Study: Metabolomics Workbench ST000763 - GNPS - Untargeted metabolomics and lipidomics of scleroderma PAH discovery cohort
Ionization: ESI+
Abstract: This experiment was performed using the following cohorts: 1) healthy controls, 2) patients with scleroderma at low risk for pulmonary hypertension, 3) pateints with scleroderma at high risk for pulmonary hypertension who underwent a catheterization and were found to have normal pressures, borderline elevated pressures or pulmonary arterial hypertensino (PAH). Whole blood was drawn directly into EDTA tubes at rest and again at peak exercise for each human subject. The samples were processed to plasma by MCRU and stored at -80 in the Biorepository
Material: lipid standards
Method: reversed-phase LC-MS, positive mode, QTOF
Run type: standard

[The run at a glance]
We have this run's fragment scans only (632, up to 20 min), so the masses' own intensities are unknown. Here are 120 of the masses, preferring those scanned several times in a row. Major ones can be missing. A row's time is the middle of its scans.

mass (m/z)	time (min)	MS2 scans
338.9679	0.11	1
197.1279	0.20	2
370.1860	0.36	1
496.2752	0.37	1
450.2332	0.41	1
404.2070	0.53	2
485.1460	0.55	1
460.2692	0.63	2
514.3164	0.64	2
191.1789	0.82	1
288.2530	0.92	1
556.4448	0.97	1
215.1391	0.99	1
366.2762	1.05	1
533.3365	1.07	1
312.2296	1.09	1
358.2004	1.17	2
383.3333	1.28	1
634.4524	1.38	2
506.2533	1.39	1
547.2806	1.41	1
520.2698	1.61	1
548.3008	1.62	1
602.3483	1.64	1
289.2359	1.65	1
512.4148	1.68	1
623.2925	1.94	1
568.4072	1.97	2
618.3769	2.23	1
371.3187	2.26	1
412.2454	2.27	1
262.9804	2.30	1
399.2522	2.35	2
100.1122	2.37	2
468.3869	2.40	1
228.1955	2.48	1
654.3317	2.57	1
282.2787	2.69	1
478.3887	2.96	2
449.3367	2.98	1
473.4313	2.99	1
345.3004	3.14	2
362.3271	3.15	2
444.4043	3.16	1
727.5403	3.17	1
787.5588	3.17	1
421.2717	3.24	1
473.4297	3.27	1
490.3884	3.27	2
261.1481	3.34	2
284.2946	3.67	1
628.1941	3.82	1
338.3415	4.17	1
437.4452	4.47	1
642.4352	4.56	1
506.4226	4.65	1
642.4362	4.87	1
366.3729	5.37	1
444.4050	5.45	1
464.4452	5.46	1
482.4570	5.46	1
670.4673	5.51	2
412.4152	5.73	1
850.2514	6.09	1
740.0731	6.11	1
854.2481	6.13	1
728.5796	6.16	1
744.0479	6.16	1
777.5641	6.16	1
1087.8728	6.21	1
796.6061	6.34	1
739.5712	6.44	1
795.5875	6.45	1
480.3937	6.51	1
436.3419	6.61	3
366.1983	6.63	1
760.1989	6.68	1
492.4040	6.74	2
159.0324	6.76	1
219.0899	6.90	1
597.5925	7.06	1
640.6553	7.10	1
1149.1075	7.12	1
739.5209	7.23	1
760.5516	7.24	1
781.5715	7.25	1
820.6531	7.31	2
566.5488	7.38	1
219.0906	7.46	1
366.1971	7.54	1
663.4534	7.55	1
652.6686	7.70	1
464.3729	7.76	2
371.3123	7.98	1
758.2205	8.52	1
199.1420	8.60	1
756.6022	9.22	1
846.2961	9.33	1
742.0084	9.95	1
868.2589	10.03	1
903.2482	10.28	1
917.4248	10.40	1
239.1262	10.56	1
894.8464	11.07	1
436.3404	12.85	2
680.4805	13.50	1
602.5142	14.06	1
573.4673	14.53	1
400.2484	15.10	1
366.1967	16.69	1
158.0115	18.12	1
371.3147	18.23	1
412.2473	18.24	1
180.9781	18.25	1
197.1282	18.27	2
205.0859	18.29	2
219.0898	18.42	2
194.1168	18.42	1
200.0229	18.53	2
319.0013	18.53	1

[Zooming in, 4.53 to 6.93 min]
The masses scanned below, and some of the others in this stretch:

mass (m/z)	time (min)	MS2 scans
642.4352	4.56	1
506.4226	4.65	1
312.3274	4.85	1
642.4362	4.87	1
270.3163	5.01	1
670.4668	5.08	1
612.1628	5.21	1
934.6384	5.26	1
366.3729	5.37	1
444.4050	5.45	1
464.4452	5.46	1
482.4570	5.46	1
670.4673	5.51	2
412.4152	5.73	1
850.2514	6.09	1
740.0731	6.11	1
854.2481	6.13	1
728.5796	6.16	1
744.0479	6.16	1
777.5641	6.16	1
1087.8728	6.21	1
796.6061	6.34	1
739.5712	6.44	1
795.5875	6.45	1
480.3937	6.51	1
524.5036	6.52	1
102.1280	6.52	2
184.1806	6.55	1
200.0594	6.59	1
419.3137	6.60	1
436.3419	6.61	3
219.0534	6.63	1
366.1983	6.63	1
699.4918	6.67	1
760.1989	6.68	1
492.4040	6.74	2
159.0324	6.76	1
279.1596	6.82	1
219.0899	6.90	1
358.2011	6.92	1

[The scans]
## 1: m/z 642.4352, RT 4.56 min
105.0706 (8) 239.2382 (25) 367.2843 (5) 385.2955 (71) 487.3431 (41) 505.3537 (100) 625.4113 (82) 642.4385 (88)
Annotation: Precursor loses NH3 to 625.4113. Formula candidates: C38H60NO7+, score 0.68. The first would be C38H56O7 as [M+NH4]+. If C38H60NO7+: assigned ions: 625.4113 C38H57O7+, 505.3537 C30H49O6+, 487.3431 C30H47O5+, 385.2955 C22H41O5+, 367.2843 C22H39O4+, 239.2382 C16H31O+, 105.0706 C8H9+. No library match.

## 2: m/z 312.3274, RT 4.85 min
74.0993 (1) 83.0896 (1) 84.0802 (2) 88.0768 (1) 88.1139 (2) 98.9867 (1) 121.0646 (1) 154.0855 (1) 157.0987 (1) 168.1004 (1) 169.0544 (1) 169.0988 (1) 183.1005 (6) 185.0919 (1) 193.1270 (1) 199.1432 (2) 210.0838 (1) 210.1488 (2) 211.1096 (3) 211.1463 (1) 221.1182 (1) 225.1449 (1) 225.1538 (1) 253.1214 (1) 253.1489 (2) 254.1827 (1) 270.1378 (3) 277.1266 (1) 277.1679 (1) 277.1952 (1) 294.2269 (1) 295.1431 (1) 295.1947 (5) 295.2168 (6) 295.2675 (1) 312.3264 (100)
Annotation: By mass alone: 88.0768 C4H10NO+, 84.0802 C5H10N+. Possible markers: 84.0802 (lysine or pipecolate immonium). No confident formula. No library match.

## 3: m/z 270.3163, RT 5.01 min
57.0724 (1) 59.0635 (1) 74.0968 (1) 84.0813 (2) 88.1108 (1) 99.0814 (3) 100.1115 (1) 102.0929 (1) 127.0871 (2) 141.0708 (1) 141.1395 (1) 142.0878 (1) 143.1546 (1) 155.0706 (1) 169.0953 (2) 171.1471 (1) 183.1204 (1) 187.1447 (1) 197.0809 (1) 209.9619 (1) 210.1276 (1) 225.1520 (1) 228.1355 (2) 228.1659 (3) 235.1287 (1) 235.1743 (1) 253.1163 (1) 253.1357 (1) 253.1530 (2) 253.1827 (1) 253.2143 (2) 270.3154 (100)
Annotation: By mass alone: 100.1115 C6H14N+, 74.0968 C4H12N+. No confident formula. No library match.

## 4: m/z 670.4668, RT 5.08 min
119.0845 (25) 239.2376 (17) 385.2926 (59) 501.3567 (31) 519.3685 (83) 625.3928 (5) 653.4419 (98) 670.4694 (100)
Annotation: Ion formula probably C40H64NO7+.
Peak formulas, by exact mass: 119.0845 = C9H11+; 239.2376 = C16H31O+; 385.2926 = C22H41O5+; 501.3567 = C31H49O5+; 519.3685 = C31H51O6+; 653.4419 = C40H61O7+ (NH3 lost); 670.4694 = C40H64NO7+ precursor

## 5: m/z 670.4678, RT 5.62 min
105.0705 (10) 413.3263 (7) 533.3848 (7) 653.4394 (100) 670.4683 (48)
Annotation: [M+NH4]+ of C40H60O7; a weak lead is CCCCCCCCCCCCCCCCCC(=O)OCC(O)C1OC(c2ccc(C)cc2)OC2COC(c3ccc(C)cc3)OC21 or something close to it.
Peak formulas, by exact mass: 105.0705 = C8H9+; 413.3263 = C24H45O5+; 533.3848 = C32H53O6+; 653.4394 = C40H61O7+ (NH3 lost); 670.4683 = C40H64NO7+ precursor

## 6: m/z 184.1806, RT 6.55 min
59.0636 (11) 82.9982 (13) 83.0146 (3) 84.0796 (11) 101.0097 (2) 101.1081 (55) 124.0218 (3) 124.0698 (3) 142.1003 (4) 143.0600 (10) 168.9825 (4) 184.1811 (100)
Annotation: Ion formula probably C10H22N3+. Another ion of the same compound would help confirm this.
Peak formulas, by exact mass: 84.0796 = C5H10N+; 101.1081 = C5H13N2+ (C5H9N lost); 184.1811 = C10H22N3+ precursor

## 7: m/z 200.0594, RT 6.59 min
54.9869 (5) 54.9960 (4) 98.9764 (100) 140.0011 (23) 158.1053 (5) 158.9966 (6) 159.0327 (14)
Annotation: Reads as calcium adduct ion (CaC7H14NO3+).

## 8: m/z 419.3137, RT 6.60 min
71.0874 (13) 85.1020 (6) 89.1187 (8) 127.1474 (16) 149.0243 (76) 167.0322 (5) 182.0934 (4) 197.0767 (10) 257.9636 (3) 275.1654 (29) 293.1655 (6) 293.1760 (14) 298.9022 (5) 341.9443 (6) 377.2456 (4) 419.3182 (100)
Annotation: Likely Diisononyl phthalate, CC(C)CCCCCCOC(=O)c1ccccc1C(=O)OCCCCCCC(C)C or a close isomer (C26H42O4, [M+H]+). Likely class: Benzene and substituted derivatives.
Peak formulas, by exact mass: 85.1020 = C6H13+; 127.1474 = C9H19+; 149.0243 = C8H5O3+; 275.1654 = C17H23O3+; 293.1760 = C17H25O4+; 419.3182 = C26H43O4+ precursor

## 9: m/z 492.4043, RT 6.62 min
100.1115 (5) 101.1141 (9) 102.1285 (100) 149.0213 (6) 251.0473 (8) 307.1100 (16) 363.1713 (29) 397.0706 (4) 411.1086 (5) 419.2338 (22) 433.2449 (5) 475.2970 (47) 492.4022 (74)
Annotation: By mass alone: 102.1285 C6H16N+, 100.1115 C6H14N+. No confident formula. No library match.

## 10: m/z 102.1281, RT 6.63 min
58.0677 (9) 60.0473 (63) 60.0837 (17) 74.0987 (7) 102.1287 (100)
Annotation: Ion formula probably C6H16N+.

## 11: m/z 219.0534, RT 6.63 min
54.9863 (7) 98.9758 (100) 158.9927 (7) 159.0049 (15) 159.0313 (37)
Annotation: Reads as metal adduct ion.

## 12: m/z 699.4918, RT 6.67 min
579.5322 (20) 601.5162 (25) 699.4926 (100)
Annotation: Ion C37H73NaO8P+, likely [M+Na]+ of C37H73O8P; structure open. Likely class: Glycerophospholipids.
Peak formulas, by exact mass: 579.5322 = C35H72NaO4+; 601.5162 = C37H70NaO4+ (H3PO4 lost); 699.4926 = C37H73NaO8P+ precursor

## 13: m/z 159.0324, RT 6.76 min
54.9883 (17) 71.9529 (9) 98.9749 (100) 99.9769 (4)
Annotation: Reads as inorganic or metal-containing ion.

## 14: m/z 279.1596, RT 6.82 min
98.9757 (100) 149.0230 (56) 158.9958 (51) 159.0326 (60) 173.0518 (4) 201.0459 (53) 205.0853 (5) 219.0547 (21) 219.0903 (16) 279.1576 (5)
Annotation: Ion formula probably C16H23O4+. Possibly formed in the source. Much of the strong signal is not assigned to this ion.

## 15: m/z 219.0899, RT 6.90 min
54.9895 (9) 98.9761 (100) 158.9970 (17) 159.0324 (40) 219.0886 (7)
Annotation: Reads as metal adduct ion.

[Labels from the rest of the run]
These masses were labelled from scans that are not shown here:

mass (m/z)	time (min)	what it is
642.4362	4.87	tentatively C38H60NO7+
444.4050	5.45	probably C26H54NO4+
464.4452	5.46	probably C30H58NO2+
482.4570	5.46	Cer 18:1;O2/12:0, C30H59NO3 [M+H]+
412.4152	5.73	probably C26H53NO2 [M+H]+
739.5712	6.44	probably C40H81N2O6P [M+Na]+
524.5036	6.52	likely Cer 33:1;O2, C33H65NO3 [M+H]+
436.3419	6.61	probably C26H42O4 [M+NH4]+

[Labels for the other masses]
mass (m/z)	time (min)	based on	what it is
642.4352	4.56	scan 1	unknown
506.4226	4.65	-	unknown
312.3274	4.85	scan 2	unknown
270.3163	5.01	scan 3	unknown
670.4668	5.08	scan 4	tentatively C40H64NO7+
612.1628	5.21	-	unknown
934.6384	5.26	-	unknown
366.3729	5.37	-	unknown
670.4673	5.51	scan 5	tentatively CCCCCCCCCCCCCCCCCC(=O)OCC(O)C1OC(c2ccc(C)cc2)OC2COC(c3ccc(C)cc3)OC21 or an isomer, C40H60O7 [M+NH4]+, usually a lab contaminant
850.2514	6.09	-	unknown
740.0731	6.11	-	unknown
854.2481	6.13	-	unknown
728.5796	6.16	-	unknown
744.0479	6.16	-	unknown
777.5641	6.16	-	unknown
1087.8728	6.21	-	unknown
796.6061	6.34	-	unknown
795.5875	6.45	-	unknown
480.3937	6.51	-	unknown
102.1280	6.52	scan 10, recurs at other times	tentatively C6H16N+ (perhaps background, or a peak's tail)
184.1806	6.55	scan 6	tentatively C10H22N3+
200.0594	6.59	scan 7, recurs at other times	probably a calcium adduct ion (perhaps background, or a peak's tail)
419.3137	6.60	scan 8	likely Diisononyl phthalate or an isomer, C26H42O4 [M+H]+, usually a lab contaminant
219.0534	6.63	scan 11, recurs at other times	probably a metal adduct ion (perhaps background, or a peak's tail)
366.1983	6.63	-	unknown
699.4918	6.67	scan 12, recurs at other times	probably C37H73O8P [M+Na]+ (perhaps background, or a peak's tail)
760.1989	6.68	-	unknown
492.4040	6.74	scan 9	unknown
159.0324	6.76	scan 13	probably an inorganic or metal-containing ion
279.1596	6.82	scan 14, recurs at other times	tentatively C16H23O4+ (the spectrum may be mixed) (perhaps background, or a peak's tail)
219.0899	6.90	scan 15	probably a metal adduct ion
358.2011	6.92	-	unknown